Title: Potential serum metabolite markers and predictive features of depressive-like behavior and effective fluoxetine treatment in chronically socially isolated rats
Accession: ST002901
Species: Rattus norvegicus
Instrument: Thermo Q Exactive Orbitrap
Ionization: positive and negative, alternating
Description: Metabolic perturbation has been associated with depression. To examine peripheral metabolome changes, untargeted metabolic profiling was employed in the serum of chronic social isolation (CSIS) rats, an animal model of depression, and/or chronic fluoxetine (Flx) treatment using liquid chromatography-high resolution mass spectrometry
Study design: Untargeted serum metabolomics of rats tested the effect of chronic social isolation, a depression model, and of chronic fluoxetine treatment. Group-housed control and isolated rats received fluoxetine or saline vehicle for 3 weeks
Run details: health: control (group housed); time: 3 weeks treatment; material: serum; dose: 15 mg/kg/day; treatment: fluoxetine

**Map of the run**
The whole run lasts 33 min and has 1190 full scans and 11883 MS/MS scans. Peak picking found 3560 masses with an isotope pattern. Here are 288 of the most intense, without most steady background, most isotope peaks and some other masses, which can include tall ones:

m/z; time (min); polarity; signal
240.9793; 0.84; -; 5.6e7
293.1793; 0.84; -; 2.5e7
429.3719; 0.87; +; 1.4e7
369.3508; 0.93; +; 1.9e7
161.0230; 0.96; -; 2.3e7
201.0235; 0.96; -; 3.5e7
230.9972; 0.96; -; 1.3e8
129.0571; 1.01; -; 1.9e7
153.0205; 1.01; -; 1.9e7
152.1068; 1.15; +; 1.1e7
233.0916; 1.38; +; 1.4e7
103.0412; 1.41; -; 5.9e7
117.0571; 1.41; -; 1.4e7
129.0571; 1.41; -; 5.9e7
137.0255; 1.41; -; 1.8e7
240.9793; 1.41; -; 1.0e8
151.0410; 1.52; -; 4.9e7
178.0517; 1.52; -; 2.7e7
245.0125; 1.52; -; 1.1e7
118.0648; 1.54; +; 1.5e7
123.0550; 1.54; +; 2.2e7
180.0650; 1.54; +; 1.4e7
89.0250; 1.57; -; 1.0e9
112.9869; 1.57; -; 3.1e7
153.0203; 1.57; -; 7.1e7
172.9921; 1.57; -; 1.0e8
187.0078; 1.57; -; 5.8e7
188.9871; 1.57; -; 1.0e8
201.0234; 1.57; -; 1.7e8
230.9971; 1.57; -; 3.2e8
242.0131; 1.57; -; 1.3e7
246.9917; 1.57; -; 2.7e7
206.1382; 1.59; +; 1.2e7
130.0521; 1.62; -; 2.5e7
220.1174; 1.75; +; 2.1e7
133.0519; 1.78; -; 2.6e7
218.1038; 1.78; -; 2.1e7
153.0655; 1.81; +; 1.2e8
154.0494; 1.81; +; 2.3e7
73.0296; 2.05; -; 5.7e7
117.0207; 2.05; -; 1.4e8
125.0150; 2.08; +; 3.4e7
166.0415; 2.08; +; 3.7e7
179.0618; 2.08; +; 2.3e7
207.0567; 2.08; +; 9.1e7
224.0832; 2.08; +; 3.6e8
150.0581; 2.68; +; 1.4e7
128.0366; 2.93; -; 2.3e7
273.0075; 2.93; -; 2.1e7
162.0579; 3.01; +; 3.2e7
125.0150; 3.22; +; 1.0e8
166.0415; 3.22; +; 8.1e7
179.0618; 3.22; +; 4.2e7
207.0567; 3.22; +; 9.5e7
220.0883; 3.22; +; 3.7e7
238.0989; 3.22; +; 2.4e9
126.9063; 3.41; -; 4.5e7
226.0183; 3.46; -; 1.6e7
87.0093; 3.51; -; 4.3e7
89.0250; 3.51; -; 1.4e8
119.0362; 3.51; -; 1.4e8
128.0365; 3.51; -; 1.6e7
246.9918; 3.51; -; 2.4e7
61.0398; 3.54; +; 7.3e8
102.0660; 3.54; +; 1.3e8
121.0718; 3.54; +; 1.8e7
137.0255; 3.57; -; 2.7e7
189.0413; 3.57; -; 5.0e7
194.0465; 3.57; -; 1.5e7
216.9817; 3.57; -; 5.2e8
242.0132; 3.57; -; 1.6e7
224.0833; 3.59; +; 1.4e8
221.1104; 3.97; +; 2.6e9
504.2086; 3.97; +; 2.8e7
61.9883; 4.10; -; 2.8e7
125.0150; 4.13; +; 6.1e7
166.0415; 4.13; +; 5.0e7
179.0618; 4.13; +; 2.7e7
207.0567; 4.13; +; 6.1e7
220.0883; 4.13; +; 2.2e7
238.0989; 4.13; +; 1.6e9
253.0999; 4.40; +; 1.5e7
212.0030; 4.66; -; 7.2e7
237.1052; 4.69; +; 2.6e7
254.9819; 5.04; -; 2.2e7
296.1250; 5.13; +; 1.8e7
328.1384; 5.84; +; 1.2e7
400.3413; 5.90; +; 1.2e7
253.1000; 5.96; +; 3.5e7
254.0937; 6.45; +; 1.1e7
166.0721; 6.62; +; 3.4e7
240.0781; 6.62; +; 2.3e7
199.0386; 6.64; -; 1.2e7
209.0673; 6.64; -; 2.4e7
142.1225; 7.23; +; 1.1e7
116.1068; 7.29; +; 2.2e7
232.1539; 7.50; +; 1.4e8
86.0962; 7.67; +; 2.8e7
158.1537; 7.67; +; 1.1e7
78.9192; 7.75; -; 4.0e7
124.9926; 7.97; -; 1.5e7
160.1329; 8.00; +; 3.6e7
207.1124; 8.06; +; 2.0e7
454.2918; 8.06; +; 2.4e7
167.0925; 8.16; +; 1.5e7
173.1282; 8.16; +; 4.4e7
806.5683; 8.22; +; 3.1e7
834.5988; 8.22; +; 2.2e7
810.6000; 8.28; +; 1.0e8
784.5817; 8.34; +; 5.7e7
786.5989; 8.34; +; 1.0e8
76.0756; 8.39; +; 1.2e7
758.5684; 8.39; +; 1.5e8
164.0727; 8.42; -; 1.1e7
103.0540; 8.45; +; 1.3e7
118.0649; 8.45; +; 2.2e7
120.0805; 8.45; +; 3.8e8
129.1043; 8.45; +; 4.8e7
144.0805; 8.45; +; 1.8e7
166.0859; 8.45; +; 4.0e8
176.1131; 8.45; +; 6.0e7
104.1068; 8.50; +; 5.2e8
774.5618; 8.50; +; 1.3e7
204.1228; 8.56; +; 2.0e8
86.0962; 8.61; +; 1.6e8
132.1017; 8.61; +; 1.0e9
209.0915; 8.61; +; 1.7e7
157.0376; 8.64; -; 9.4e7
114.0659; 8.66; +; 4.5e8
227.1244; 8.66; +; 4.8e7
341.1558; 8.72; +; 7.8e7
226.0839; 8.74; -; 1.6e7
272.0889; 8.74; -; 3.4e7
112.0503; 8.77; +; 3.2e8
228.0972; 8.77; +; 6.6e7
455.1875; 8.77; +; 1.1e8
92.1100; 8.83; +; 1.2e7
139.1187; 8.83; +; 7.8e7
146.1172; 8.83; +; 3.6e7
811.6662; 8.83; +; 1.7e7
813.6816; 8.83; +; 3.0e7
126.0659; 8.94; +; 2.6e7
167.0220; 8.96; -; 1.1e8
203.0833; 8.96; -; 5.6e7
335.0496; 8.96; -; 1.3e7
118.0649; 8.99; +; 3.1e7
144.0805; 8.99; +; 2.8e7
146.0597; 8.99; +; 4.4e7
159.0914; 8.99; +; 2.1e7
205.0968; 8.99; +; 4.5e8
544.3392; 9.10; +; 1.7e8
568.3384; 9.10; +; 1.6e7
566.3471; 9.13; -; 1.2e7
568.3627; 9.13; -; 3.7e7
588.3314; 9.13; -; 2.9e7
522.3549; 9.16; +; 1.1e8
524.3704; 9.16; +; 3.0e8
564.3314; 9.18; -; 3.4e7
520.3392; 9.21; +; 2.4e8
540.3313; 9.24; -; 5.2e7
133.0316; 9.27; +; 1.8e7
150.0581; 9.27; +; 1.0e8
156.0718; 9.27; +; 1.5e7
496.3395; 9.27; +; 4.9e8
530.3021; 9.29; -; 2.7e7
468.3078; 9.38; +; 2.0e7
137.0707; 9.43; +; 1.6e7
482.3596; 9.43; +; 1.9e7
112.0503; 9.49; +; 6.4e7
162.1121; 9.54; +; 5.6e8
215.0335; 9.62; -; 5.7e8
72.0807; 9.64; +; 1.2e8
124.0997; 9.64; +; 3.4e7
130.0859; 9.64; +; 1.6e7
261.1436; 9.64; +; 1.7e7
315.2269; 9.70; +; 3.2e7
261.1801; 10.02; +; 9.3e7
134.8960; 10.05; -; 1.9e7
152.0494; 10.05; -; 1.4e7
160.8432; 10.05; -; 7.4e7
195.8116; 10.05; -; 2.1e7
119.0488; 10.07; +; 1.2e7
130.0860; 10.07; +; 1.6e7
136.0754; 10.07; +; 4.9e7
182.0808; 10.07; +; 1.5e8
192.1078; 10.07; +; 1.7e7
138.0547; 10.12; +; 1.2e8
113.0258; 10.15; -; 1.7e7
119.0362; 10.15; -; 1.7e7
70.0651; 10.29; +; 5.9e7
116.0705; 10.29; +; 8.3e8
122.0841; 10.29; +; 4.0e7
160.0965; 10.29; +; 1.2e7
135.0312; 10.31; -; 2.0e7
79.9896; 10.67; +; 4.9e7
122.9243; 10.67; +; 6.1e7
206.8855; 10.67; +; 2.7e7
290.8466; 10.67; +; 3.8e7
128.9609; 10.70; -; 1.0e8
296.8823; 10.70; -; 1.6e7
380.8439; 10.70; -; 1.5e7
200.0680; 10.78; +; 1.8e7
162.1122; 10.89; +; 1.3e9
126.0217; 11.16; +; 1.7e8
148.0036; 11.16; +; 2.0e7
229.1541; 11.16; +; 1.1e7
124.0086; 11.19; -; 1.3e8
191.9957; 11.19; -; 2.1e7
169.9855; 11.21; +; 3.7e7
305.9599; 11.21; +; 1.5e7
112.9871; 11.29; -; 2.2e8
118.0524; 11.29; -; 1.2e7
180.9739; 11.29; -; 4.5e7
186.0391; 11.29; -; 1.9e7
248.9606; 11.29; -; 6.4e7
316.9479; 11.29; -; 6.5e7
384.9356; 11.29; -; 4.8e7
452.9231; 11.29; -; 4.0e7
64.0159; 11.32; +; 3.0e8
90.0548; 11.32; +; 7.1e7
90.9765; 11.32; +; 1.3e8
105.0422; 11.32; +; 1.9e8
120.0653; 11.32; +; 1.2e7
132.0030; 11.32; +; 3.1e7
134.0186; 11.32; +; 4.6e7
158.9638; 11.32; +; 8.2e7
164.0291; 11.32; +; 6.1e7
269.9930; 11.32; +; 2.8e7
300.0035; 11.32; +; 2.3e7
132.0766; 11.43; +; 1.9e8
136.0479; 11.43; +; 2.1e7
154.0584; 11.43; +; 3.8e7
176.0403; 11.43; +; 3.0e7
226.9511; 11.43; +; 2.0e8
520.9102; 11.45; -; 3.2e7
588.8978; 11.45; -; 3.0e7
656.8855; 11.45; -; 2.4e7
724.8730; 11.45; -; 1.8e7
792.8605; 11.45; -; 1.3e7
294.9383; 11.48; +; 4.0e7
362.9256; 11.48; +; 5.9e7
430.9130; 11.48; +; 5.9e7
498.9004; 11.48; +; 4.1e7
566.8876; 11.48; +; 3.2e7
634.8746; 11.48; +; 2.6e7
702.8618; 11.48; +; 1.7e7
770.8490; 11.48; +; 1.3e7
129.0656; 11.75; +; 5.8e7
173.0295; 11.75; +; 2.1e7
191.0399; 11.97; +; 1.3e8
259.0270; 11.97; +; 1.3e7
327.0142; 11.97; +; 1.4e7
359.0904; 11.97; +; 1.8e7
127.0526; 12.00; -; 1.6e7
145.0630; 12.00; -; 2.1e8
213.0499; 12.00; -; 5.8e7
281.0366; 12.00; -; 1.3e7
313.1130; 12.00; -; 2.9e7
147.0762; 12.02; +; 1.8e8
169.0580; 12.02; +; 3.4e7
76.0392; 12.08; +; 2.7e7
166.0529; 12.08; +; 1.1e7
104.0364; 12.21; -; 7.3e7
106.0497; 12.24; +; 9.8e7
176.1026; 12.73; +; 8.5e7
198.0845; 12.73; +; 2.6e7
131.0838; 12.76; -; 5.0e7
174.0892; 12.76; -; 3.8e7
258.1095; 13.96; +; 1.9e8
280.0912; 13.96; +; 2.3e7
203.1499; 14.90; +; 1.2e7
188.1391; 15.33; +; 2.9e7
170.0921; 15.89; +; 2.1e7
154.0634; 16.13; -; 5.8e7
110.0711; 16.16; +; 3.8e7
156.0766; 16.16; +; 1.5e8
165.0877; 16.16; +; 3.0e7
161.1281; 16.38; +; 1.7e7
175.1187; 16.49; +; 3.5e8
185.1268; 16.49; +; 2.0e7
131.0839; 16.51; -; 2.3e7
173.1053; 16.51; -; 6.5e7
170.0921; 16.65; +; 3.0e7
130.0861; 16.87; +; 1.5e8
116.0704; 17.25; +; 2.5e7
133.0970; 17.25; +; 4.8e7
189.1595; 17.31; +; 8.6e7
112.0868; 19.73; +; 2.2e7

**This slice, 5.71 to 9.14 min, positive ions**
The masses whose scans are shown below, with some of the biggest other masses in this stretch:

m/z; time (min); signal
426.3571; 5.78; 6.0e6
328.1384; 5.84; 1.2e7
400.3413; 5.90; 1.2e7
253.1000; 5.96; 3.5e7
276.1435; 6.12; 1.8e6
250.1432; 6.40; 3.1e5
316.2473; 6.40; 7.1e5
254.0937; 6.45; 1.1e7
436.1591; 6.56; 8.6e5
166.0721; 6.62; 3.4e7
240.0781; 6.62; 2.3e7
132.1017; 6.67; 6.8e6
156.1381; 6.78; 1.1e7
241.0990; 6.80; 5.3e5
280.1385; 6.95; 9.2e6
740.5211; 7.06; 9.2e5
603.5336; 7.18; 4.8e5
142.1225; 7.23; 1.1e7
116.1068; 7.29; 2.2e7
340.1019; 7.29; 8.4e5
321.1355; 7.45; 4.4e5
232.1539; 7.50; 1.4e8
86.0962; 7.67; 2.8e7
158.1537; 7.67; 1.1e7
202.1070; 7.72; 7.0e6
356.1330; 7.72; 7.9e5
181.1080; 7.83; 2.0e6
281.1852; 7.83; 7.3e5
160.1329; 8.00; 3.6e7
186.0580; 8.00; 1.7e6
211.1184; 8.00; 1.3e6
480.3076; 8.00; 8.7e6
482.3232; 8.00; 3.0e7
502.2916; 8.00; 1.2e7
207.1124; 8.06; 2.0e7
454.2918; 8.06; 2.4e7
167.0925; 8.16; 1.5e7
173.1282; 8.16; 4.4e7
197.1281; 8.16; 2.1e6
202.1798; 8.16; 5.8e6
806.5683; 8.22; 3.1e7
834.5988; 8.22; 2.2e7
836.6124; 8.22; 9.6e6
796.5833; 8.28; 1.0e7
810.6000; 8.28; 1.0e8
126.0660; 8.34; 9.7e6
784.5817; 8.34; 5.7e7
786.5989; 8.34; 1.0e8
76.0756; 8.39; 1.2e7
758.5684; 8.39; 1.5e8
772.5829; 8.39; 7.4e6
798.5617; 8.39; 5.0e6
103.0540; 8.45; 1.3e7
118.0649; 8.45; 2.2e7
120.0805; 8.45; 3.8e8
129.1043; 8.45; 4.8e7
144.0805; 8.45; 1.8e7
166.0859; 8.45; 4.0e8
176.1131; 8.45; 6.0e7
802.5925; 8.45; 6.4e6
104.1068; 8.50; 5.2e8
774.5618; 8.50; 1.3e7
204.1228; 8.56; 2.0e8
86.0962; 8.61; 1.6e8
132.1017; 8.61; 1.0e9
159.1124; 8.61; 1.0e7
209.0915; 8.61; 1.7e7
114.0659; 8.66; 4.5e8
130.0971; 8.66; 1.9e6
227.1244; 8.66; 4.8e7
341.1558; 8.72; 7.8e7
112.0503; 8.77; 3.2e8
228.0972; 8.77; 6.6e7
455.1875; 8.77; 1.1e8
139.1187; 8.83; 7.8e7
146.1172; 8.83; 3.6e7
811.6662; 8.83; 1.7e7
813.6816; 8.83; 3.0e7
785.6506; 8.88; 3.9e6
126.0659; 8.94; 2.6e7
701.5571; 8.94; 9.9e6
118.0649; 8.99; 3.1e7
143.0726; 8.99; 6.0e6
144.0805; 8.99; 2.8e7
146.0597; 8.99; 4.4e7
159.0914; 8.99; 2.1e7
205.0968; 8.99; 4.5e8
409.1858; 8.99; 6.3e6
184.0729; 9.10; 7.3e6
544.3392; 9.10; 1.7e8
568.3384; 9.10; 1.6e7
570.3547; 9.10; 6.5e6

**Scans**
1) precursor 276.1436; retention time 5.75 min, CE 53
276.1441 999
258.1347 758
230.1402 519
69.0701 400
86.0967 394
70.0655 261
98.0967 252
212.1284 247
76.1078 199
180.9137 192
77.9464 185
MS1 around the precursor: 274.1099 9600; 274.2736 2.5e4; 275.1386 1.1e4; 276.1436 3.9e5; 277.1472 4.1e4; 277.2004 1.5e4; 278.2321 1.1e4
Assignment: The ion is C12H22NO6+.
Annotated peaks:
- 69.0701 C5H9+
- 70.0655 C4H8N+
- 86.0967 C5H12N+
- 98.0967 C6H12N+
- 212.1284 C11H18NO3+ (CH2O2 + H2O lost)
- 230.1402 C11H20NO4+ (CH2O2 lost)
- 258.1347 C12H20NO5+ (H2O lost)
- 276.1441 C12H22NO6+ precursor

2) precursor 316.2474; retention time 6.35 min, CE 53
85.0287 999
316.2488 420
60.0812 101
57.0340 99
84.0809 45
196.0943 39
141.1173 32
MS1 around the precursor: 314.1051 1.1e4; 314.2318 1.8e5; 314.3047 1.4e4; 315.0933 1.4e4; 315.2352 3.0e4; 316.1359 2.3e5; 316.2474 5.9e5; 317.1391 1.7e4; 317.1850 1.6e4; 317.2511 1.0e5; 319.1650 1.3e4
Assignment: The ion is C17H34NO4+.
Annotated peaks:
- 57.0340 C3H5O+
- 60.0812 C3H10N+
- 84.0809 C5H10N+
- 85.0287 C4H5O2+
- 316.2488 C17H34NO4+ precursor

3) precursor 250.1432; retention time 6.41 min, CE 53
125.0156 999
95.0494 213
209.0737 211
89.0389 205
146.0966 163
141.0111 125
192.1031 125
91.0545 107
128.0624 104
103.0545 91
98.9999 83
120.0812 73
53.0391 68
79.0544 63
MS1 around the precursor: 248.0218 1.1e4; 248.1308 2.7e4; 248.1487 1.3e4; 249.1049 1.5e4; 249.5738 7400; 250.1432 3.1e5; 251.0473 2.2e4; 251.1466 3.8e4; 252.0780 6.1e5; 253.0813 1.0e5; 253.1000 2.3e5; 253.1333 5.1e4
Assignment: Best ion formula, uncertain: C14H20NO3+. Much of the strong signal is not assigned to this ion.

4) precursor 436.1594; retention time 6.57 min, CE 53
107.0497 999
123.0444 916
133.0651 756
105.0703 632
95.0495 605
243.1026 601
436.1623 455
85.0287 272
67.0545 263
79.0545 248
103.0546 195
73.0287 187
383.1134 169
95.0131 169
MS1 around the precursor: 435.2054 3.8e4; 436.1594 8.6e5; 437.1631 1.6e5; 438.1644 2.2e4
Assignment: C21H26NO9+; most likely C21H22O9 as [M+NH4]+. No structure assigned.
Annotated peaks:
- 67.0545 C5H7+
- 73.0287 C3H5O2+
- 79.0545 C6H7+
- 85.0287 C4H5O2+
- 95.0131 C5H3O2+
- 95.0495 C6H7O+
- 103.0546 C8H7+
- 105.0703 C8H9+
- 107.0497 C7H7O+
- 123.0444 C7H7O2+
- 133.0651 C9H9O+
- 243.1026 C15H15O3+
- 383.1134 C21H19O7+ (2 H2O + NH3 lost)
- 436.1623 C21H26NO9+ precursor
Chance of each structure for C21H22O9 [M+NH4]+:
- Equol 7-O-glucuronide, O=C(O)C1OC(Oc2ccc3c(c2)OCC(c2ccc(O)cc2)C3)C(O)C(O)C1O, p=33%
- Equol 4'-O-glucuronide, O=C(O)C1OC(Oc2ccc(C3COc4cc(O)ccc4C3)cc2)C(O)C(O)C1O, p=6%
- none of these, p=61%

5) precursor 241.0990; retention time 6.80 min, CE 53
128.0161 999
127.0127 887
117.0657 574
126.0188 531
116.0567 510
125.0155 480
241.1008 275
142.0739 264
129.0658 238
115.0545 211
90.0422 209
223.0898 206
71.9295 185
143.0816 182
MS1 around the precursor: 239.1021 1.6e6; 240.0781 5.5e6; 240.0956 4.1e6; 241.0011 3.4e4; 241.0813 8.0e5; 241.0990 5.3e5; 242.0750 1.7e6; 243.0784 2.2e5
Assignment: No confident match or formula. The spectrum may be mixed.

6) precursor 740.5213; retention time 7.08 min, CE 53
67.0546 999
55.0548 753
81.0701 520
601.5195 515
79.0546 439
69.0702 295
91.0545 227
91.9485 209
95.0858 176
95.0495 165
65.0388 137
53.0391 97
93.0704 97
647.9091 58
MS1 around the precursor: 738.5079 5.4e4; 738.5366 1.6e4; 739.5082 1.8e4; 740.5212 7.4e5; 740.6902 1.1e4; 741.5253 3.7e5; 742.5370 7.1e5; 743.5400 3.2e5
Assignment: Best ion formula, uncertain: C41H75NO8P+.
Annotated peaks:
- 53.0391 C4H5+
- 55.0548 C4H7+
- 65.0388 C5H5+
- 67.0546 C5H7+
- 69.0702 C5H9+
- 79.0546 C6H7+
- 81.0701 C6H9+
- 91.0545 C7H7+
- 93.0704 C7H9+
- 95.0495 C6H7O+
- 95.0858 C7H11+
- 601.5195 C39H69O4+

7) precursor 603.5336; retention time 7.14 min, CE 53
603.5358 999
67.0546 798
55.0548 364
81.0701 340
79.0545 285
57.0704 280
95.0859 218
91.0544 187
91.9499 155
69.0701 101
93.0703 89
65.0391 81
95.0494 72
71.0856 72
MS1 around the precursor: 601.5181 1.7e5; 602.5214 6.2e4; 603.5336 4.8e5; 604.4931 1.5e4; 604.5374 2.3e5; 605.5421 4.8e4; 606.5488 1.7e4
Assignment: Best ion formula, uncertain: C39H71O4+.
Annotated peaks:
- 55.0548 C4H7+
- 57.0704 C4H9+
- 65.0391 C5H5+
- 67.0546 C5H7+
- 69.0701 C5H9+
- 71.0856 C5H11+
- 79.0545 C6H7+
- 81.0701 C6H9+
- 91.0544 C7H7+
- 93.0703 C7H9+
- 95.0494 C6H7O+
- 95.0859 C7H11+
- 603.5358 C39H71O4+ precursor

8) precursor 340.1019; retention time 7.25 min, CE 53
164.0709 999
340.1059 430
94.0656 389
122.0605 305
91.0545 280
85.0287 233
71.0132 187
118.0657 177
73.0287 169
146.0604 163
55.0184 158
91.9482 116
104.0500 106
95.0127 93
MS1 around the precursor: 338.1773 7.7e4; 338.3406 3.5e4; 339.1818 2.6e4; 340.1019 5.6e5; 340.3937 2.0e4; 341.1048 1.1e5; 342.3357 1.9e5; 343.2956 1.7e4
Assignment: C15H18NO8+; most likely C15H17NO8 as [M+H]+. No structure assigned. Class: Organooxygen compounds.
Annotated peaks:
- 55.0184 C3H3O+
- 71.0132 C3H3O2+
- 73.0287 C3H5O2+
- 85.0287 C4H5O2+
- 91.0545 C7H7+
- 94.0656 C6H8N+
- 95.0127 C5H3O2+
- 104.0500 C7H6N+
- 118.0657 C8H8N+
- 122.0605 C7H8NO+
- 146.0604 C9H8NO+
- 164.0709 C9H10NO2+
- 340.1059 C15H18NO8+ precursor
Chance of each structure for C15H17NO8 [M+H]+:
- O=C1CCc2cc(OC3OC(C(=O)O)C(O)C(O)C3O)ccc2N1, p=11%
- O=C1CCc2cccc(OC3OC(C(=O)O)C(O)C(O)C3O)c2N1 (in silico), p=4%
- none of these, p=85%

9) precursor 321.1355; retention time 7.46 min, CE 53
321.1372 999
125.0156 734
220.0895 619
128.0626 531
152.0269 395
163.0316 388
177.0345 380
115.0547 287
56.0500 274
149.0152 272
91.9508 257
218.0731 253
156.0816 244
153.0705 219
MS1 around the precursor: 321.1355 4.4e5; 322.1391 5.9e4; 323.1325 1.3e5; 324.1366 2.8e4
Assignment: Tentative formulas, best first: C17H22ClN2O2+ 0.56. The first would be C17H21ClN2O2 as [M+H]+. Assuming C17H22ClN2O2+: fragment formulas: 220.0895 C13H15ClN+, 218.0731 C13H13ClN+, 163.0316 C10H8Cl+, 156.0816 C11H10N+, 153.0705 C12H9+, 152.0269 C8H7ClN+, 149.0152 C9H6Cl+, 125.0156 C7H6Cl+, 115.0547 C9H7+, 56.0500 C3H6N+.

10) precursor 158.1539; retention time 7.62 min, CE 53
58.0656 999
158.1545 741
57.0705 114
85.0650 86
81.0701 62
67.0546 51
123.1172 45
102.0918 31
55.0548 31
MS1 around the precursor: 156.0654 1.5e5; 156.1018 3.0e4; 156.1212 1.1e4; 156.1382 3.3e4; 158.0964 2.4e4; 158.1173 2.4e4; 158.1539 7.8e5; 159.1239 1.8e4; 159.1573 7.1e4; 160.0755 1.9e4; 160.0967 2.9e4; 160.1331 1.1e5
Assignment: [M+H]+ of C9H19NO, probably 2,2,6,6-Tetramethyl-4-piperidinol, CC1(C)CC(O)CC(C)(C)N1.
Annotated peaks:
- 57.0705 C4H9+
- 58.0656 C3H8N+
- 67.0546 C5H7+
- 81.0701 C6H9+
- 85.0650 C5H9O+ (C4H11N lost)
- 123.1172 C9H15+ (H2O + NH3 lost)
- 158.1545 C9H20NO+ precursor
Chance of each structure for C9H19NO [M+H]+:
- 2,2,6,6-Tetramethyl-4-piperidinol, CC1(C)CC(O)CC(C)(C)N1, p=75%
- none of these, p=25%

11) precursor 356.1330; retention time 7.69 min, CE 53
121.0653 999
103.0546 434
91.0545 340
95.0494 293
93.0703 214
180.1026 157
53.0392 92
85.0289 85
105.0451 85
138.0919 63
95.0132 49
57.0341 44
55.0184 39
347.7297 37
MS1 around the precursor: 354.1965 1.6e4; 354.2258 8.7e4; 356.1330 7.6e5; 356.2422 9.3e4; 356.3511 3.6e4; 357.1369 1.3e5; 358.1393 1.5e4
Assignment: C16H22NO8+; most likely C16H21NO8 as [M+H]+. No structure assigned. Class: Organooxygen compounds.
Annotated peaks:
- 53.0392 C4H5+
- 57.0341 C3H5O+
- 85.0289 C4H5O2+
- 91.0545 C7H7+
- 93.0703 C7H9+
- 95.0132 C5H3O2+
- 95.0494 C6H7O+
- 103.0546 C8H7+
- 121.0653 C8H9O+
- 138.0919 C8H12NO+
- 180.1026 C10H14NO2+
Chance of each structure for C16H21NO8 [M+H]+:
- CC(=O)NCCc1ccc(OC2OC(C(=O)O)C(O)C(O)C2O)cc1 (in silico), p=18%
- none of these, p=82%

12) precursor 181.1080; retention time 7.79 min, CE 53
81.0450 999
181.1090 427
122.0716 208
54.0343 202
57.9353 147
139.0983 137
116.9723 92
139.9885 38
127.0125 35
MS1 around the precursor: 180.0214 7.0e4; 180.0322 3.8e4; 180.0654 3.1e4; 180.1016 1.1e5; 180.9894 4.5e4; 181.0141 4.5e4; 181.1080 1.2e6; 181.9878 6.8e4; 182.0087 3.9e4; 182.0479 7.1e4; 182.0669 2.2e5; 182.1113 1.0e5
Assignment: The ion is C8H13N4O+. Class: Diazines.
Annotated peaks:
- 54.0343 C3H4N+
- 81.0450 C4H5N2+
- 122.0716 C6H8N3+ (C2H5NO lost)
- 139.0983 C6H11N4+ (C2H2O lost)
- 181.1090 C8H13N4O+ precursor

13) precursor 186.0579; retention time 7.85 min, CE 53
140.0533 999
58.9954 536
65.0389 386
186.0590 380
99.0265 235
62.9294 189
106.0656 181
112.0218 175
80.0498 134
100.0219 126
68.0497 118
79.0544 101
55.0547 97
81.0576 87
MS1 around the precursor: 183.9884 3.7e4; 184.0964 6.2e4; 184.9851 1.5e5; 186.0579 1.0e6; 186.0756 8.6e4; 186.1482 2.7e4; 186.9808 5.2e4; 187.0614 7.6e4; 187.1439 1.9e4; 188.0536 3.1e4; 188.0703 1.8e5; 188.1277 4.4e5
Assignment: C8H12NO2S+; most likely C8H11NO2S as [M+H]+. No structure assigned.
Annotated peaks:
- 55.0547 C4H7+
- 58.9954 C2H3S+
- 65.0389 C5H5+
- 68.0497 C4H6N+
- 79.0544 C6H7+
- 80.0498 C5H6N+
- 99.0265 C5H7S+ (C3H5NO2 lost)
- 100.0219 C4H6NS+ (C4H6O2 lost)
- 106.0656 C7H8N+ (CH4O2S lost)
- 112.0218 C5H6NS+ (C3H6O2 lost)
- 140.0533 C7H10NS+ (CH2O2 lost)
- 186.0590 C8H12NO2S+ precursor

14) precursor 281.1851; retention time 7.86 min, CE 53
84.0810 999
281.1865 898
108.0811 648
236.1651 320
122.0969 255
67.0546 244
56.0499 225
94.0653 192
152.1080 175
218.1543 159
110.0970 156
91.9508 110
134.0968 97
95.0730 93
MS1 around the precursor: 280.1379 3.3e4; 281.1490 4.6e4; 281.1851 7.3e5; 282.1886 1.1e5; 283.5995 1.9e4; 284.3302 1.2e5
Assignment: Best ion formula, uncertain: C15H25N2O3+.
Annotated peaks:
- 56.0499 C3H6N+
- 67.0546 C5H7+
- 84.0810 C5H10N+
- 94.0653 C6H8N+
- 108.0811 C7H10N+
- 110.0970 C7H12N+
- 122.0969 C8H12N+
- 134.0968 C9H12N+
- 152.1080 C9H14NO+
- 218.1543 C14H20NO+ (CH5NO2 lost)
- 236.1651 C14H22NO2+ (CH3NO lost)
- 281.1865 C15H25N2O3+ precursor

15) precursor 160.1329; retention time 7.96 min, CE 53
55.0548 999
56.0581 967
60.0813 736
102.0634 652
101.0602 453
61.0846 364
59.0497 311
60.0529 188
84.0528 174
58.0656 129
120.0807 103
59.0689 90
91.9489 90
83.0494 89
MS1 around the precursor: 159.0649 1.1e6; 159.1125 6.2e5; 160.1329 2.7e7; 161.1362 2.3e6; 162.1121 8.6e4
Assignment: The ion is C8H18NO2+.

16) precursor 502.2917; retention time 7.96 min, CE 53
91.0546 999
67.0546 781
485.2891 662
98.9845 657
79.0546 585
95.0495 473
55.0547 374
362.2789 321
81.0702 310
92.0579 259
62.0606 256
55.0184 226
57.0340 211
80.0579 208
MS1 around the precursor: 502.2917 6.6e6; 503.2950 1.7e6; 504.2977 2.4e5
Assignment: Tentatively the lipid LPE 18:1 (C23H46NO7P, [M+Na]+). Another ion of the same compound would help confirm this.
Annotated peaks:
- 55.0184 C3H3O+
- 55.0547 C4H7+
- 57.0340 C3H5O+
- 62.0606 C2H8NO+
- 67.0546 C5H7+
- 79.0546 C6H7+
- 81.0702 C6H9+
- 91.0546 C7H7+
- 95.0495 C6H7O+

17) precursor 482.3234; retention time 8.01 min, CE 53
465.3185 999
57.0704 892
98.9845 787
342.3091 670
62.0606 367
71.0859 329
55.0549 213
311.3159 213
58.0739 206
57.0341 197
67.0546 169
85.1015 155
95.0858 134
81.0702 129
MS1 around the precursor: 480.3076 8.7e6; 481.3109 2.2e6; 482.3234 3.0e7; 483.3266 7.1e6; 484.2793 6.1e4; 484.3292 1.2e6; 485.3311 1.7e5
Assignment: The ion is C23H49NO7P+. Class: Glycerophospholipids.
Annotated peaks:
- 55.0549 C4H7+
- 57.0341 C3H5O+
- 57.0704 C4H9+
- 62.0606 C2H8NO+
- 67.0546 C5H7+
- 71.0859 C5H11+
- 81.0702 C6H9+
- 85.1015 C6H13+
- 95.0858 C7H11+
- 98.9845 H4O4P+

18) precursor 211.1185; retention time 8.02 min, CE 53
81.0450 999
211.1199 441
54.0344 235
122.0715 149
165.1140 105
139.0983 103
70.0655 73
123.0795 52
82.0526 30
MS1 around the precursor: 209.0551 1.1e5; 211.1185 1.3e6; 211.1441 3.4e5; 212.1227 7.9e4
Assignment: C9H15N4O2+; most likely C9H14N4O2 as [M+H]+. No structure assigned.
Annotated peaks:
- 54.0344 C3H4N+
- 70.0655 C4H8N+
- 81.0450 C4H5N2+
- 122.0715 C6H8N3+ (C3H7NO2 lost)
- 139.0983 C6H11N4+ (C3H4O2 lost)
- 165.1140 C8H13N4+ (CH2O2 lost)
- 211.1199 C9H15N4O2+ precursor
Chance of each structure for C9H14N4O2 [M+H]+:
- Cc1ncc(CNC(=O)C(C)O)c(N)n1 (in silico), p=19%
- none of these, p=81%

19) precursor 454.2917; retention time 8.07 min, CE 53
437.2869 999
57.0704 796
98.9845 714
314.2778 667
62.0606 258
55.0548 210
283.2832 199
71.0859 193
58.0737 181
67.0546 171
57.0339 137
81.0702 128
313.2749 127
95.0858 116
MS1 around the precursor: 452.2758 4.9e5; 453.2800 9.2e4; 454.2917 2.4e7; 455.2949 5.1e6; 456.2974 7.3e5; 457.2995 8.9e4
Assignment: The ion is C21H45NO7P+. Class: Glycerophospholipids.
Annotated peaks:
- 55.0548 C4H7+
- 57.0339 C3H5O+
- 57.0704 C4H9+
- 62.0606 C2H8NO+
- 67.0546 C5H7+
- 71.0859 C5H11+
- 81.0702 C6H9+
- 95.0858 C7H11+
- 98.9845 H4O4P+
- 313.2749 C19H37O3+

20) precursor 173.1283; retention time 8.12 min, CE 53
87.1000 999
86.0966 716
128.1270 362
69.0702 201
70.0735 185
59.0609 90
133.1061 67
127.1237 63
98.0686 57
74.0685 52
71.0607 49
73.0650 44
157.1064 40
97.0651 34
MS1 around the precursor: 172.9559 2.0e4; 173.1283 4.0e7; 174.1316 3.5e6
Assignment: C8H17N2O2+; most likely C8H16N2O2 as [M+H]+. No structure assigned. Much of the strong signal is not assigned to this ion.

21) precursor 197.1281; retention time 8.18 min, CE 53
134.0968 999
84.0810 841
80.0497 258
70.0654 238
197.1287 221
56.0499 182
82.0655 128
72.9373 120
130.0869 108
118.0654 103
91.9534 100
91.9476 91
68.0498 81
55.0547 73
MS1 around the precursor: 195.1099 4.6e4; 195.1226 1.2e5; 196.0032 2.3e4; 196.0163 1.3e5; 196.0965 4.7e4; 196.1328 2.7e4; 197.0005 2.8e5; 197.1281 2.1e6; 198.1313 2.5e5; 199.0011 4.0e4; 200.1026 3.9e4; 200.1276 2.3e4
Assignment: The ion is C10H17N2O2+.
Annotated peaks:
- 55.0547 C4H7+
- 56.0499 C3H6N+
- 68.0498 C4H6N+
- 70.0654 C4H8N+
- 80.0497 C5H6N+
- 82.0655 C5H8N+
- 84.0810 C5H10N+
- 118.0654 C8H8N+
- 130.0869 C6H12NO2+ (C4H5N lost)
- 134.0968 C9H12N+ (CH5NO2 lost)
- 197.1287 C10H17N2O2+ precursor

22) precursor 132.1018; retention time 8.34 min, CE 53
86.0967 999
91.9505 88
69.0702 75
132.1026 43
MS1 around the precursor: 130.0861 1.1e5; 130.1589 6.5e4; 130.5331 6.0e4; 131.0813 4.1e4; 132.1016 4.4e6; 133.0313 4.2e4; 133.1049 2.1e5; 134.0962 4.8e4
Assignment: C6H14NO2+; most likely C6H13NO2 as [M+H]+. No structure assigned.
Annotated peaks:
- 69.0702 C5H9+ (CH5NO2 lost)
- 86.0967 C5H12N+ (CH2O2 lost)
- 132.1026 C6H14NO2+ precursor

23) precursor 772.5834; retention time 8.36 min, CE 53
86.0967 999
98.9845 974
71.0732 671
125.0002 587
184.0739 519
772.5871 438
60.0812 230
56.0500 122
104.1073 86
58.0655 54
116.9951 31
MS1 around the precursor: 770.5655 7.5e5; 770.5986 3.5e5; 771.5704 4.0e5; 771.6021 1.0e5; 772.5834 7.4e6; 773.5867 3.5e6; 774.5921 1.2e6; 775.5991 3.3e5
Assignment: The ion is C43H83NO8P+.
Annotated peaks:
- 56.0500 C3H6N+
- 58.0655 C3H8N+
- 60.0812 C3H10N+
- 86.0967 C5H12N+
- 98.9845 H4O4P+
- 104.1073 C5H14NO+
- 125.0002 C2H6O4P+
- 184.0739 C5H15NO4P+
- 772.5871 C43H83NO8P+ precursor

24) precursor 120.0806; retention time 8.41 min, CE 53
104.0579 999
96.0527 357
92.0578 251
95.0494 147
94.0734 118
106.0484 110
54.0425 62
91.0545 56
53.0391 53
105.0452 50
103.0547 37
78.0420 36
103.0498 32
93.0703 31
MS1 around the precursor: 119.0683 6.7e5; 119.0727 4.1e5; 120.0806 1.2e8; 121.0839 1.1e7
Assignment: The ion is C8H10N+. May be an in-source fragment. Much of the strong signal is not assigned to this ion.

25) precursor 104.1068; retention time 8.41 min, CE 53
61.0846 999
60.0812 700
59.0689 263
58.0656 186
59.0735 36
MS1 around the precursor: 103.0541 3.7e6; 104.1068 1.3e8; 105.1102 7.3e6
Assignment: Best structure, with high confidence: Choline, C[N+](C)(C)CCO (C5H14NO, [M]+). Much of the strong signal is not assigned to this ion.

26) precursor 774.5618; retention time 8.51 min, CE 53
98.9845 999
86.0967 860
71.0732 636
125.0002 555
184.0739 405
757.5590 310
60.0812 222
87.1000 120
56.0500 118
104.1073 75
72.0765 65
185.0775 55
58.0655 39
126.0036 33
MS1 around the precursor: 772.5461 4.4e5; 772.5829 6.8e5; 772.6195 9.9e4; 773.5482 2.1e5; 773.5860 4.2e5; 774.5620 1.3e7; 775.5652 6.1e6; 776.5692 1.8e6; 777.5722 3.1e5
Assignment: Tentatively the lipid PC 34:2;O (C42H80NO9P, [M+H]+).
Annotated peaks:
- 56.0500 C3H6N+
- 60.0812 C3H10N+
- 86.0967 C5H12N+
- 98.9845 H4O4P+
- 104.1073 C5H14NO+
- 125.0002 C2H6O4P+
- 184.0739 C5H15NO4P+

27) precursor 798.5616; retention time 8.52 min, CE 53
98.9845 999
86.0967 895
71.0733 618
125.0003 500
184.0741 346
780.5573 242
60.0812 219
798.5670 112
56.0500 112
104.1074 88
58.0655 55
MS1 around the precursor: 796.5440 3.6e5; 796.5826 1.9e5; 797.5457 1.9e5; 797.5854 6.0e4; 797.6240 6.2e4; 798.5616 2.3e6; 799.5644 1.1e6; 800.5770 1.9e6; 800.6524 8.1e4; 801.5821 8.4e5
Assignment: Likely the lipid PC 36:4;O (C44H80NO9P, [M+H]+).
Annotated peaks:
- 56.0500 C3H6N+
- 58.0655 C3H8N+
- 60.0812 C3H10N+
- 86.0967 C5H12N+
- 98.9845 H4O4P+
- 104.1074 C5H14NO+
- 125.0003 C2H6O4P+
- 184.0741 C5H15NO4P+
- 780.5573 C44H79NO8P+ (H2O lost)
- 798.5670 C44H81NO9P+ precursor

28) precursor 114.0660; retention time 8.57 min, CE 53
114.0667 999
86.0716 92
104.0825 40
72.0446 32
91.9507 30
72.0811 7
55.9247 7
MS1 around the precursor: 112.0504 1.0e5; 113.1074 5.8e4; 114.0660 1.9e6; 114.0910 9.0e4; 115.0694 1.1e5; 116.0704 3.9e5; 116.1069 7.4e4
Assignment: The ion is C4H8N3O+. This scan alone may not settle the call.
Annotated peaks:
- 72.0446 C3H6NO+ (CH2N2 lost)
- 86.0716 C3H8N3+ (CO lost)
- 114.0667 C4H8N3O+ precursor
Chance of each structure:
- Creatinine, Cn1cc(O)nc1N as [M+H]+, p=12%
- Creatine, CN(CC(=O)O)C(=N)N as [M+H-H2O]+, p=11%
- none of these, p=77%

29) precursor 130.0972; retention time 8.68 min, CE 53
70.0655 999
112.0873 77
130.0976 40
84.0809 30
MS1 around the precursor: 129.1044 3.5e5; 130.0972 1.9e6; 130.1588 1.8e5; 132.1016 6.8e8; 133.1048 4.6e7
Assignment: C5H12N3O+; most likely C5H11N3O as [M+H]+. No structure assigned.
Annotated peaks:
- 70.0655 C4H8N+ (CH4N2O lost)
- 112.0873 C5H10N3+ (H2O lost)
- 130.0976 C5H12N3O+ precursor
Chance of each structure for C5H11N3O [M+H]+:
- 4-guanidinobutanal, N=C(N)NCCCC=O, p=30%
- 2-hydroxypyrrolidine-1-carboximidamide, N=C(N)N1CCCC1O, p=15%
- none of these, p=55%

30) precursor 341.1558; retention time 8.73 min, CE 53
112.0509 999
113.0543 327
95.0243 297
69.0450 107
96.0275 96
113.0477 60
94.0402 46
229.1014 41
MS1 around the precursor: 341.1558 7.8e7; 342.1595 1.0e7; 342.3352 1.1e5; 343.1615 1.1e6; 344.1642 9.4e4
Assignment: No annotation.

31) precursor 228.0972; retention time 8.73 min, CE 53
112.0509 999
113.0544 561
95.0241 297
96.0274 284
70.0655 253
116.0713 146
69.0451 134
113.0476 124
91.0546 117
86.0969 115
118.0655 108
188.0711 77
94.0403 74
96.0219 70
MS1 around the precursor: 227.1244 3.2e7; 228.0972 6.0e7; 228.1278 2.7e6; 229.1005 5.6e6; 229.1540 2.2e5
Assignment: Tentatively Deoxycytidine, N=c1ccn(C2CC(O)C(CO)O2)c(O)n1 (C9H13N3O4, [M+H]+).
Annotated peaks:
- 69.0451 C3H5N2+
- 70.0655 C4H8N+
- 86.0969 C5H12N+
- 91.0546 C7H7+
- 94.0403 C4H4N3+
- 95.0241 C4H3N2O+
- 112.0509 C4H6N3O+
- 116.0713 C5H10NO2+
- 118.0655 C8H8N+
Chance of each structure for C9H13N3O4 [M+H]+:
- Deoxycytidine, N=c1ccn(C2CC(O)C(CO)O2)c(O)n1, p=59%
- Pentopyranine-C, N=c1ccn(C2OCC(O)CC2O)c(O)n1, p=4%
- CC1OC(n2ccc(N)nc2=O)C(O)C1O, p=4%
- none of these, p=33%

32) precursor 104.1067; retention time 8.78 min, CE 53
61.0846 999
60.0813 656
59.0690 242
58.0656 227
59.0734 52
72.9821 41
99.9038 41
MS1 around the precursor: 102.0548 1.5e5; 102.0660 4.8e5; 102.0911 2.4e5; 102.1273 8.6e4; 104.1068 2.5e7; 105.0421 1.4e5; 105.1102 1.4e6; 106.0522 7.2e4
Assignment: Best structure, with high confidence: Choline, C[N+](C)(C)CCO (C5H14NO, [M]+). Much of the strong signal is not assigned to this ion.

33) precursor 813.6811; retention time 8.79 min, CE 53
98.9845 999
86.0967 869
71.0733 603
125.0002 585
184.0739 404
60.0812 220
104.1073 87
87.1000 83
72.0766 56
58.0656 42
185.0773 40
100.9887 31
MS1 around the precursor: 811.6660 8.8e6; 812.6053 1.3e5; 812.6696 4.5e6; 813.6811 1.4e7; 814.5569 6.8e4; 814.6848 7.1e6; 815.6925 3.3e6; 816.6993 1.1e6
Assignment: [M+H]+ of SM 42:2;O2, C47H93N2O6P. This scan alone may not settle the call.
Annotated peaks:
- 58.0656 C3H8N+
- 60.0812 C3H10N+
- 86.0967 C5H12N+
- 98.9845 H4O4P+
- 104.1073 C5H14NO+
- 125.0002 C2H6O4P+
- 184.0739 C5H15NO4P+

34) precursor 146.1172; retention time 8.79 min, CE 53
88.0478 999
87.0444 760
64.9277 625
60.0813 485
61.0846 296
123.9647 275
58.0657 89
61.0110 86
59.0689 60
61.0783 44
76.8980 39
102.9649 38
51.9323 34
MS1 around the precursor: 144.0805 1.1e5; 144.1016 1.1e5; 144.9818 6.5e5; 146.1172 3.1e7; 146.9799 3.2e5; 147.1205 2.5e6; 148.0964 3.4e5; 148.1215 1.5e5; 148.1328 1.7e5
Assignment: The ion is C7H16NO2+. Much of the strong signal is not assigned to this ion.

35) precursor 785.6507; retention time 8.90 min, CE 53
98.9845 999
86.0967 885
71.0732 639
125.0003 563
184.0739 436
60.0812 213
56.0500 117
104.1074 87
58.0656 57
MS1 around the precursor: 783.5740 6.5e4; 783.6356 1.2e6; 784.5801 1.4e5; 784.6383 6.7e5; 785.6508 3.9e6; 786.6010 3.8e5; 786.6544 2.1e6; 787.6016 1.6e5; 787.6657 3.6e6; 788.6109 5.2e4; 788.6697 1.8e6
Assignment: Likely the lipid SM 40:2;O2 (C45H90N2O6P, [M]+).
Annotated peaks:
- 56.0500 C3H6N+
- 58.0656 C3H8N+
- 60.0812 C3H10N+
- 86.0967 C5H12N+
- 98.9845 H4O4P+
- 104.1074 C5H14NO+
- 125.0003 C2H6O4P+
- 184.0739 C5H15NO4P+

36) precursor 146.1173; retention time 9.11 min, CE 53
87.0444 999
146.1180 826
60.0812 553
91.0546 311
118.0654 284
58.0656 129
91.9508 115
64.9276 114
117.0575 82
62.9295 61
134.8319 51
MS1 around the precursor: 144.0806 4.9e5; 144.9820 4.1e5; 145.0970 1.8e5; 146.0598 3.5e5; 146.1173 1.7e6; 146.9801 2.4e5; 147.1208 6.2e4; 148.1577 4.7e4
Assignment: Best ion formula, uncertain: C7H16NO2+. The call may need more than this one scan.
Annotated peaks:
- 58.0656 C3H8N+ (C4H8O2 lost)
- 60.0812 C3H10N+ (C4H6O2 lost)
- 87.0444 C4H7O2+ (C3H9N lost)
- 146.1180 C7H16NO2+ precursor
Chance of each structure for C7H16NO2 [M]+:
- Deoxycarnitine, C[N+](C)(C)CCCC(=O)O, p=48%
- Acetylcholine, CC(=O)OCC[N+](C)(C)C, p=11%
- none of these, p=41%

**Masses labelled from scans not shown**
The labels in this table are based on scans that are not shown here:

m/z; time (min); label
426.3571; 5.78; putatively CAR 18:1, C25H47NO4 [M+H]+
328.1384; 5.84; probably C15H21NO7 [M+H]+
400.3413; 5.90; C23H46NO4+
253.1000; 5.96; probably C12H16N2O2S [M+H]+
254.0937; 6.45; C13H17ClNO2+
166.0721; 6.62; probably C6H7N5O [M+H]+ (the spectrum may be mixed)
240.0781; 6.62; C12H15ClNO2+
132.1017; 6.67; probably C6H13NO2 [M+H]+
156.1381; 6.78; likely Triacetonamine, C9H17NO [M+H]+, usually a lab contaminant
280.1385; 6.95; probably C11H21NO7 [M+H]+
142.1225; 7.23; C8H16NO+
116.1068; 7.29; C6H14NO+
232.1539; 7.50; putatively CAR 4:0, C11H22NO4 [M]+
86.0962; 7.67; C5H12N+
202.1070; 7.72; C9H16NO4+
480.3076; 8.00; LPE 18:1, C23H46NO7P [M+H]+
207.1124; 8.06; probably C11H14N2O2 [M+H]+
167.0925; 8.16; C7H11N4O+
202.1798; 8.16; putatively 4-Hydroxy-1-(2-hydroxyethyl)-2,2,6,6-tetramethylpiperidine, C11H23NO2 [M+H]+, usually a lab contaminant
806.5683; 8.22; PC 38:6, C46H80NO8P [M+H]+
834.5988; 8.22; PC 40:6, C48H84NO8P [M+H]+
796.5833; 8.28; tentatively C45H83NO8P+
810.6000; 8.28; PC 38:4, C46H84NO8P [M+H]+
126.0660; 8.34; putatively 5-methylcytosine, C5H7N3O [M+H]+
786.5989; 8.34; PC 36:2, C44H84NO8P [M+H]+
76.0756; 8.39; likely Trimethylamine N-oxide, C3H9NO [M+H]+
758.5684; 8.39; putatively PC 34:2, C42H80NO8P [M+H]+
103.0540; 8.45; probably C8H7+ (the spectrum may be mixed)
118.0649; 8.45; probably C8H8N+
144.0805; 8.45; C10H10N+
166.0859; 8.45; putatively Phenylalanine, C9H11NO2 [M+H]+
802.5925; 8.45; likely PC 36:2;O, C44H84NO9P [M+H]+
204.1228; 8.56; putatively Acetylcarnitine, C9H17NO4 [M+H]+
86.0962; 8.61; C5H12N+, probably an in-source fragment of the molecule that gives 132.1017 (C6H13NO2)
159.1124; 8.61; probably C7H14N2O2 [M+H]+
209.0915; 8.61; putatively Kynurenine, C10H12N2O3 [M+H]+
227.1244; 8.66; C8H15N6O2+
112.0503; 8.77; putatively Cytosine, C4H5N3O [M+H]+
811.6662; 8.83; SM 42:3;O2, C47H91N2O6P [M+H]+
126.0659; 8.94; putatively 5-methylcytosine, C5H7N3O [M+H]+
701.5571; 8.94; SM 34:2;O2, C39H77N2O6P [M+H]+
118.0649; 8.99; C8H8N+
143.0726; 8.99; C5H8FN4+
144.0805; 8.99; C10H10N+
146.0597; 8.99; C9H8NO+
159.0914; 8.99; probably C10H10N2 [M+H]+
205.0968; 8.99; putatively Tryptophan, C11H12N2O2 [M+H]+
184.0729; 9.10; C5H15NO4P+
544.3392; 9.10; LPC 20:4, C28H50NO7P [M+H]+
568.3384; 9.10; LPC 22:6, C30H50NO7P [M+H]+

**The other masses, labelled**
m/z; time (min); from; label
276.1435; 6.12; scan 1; C12H22NO6+
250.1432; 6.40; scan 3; tentatively C14H20NO3+ (the spectrum may be mixed)
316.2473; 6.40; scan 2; C17H34NO4+
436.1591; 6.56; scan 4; probably C21H22O9 [M+NH4]+
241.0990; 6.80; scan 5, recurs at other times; unassigned (perhaps background, or a peak's tail)
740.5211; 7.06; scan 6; tentatively C41H75NO8P+
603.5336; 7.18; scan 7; tentatively C39H71O4+
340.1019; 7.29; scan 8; probably C15H17NO8 [M+H]+
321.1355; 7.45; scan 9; unassigned
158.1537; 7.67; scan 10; likely 2,2,6,6-Tetramethyl-4-piperidinol, C9H19NO [M+H]+, usually a lab contaminant
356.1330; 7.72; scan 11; probably C16H21NO8 [M+H]+
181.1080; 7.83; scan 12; C8H13N4O+
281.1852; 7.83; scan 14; tentatively C15H25N2O3+
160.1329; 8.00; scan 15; probably C8H18NO2+
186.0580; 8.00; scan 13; probably C8H11NO2S [M+H]+
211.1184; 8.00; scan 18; probably C9H14N4O2 [M+H]+
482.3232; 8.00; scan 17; C23H49NO7P+
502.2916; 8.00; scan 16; tentatively LPE 18:1, C23H46NO7P [M+Na]+
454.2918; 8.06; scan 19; C21H45NO7P+
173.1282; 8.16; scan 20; probably C8H16N2O2 [M+H]+ (the spectrum may be mixed)
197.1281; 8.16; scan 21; C10H17N2O2+
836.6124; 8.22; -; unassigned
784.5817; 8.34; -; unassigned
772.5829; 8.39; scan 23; C43H83NO8P+
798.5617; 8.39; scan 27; likely PC 36:4;O, C44H80NO9P [M+H]+
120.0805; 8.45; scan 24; probably C8H10N+ (the spectrum may be mixed)
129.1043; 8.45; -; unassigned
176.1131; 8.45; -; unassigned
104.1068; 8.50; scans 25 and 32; likely Choline, C5H14NO [M]+ (the spectrum may be mixed)
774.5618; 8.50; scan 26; tentatively PC 34:2;O, C42H80NO9P [M+H]+
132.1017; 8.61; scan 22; probably C6H13NO2 [M+H]+
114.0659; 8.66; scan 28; probably C4H8N3O+
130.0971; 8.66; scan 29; probably C5H11N3O [M+H]+
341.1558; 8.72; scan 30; unassigned
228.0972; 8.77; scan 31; tentatively Deoxycytidine, C9H13N3O4 [M+H]+
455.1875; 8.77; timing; probably [2M+H]+ of the molecule that gives 228.0972 (tentatively Deoxycytidine)
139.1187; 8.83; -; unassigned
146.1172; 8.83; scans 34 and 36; probably C7H16NO2+ (the spectrum may be mixed)
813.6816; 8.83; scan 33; likely SM 42:2;O2, C47H93N2O6P [M+H]+
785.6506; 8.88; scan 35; likely SM 40:2;O2, C45H90N2O6P [M]+
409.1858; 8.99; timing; probably [2M+H]+ of the molecule that gives 205.0968 (putatively Tryptophan)
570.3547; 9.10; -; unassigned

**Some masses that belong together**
- At 8.61 min, 2 masses probably come from one molecule, C6H13NO2: 132.1017 [M+H]+ and 86.0962 fragment.
- At 8.77 min, 2 masses probably come from one molecule, tentatively Deoxycytidine (C9H13N3O4): 228.0972 [M+H]+ and 455.1875 [2M+H]+.
- At 8.99 min, 2 masses probably come from one molecule, putatively Tryptophan (C11H12N2O2): 205.0968 [M+H]+ and 409.1858 [2M+H]+.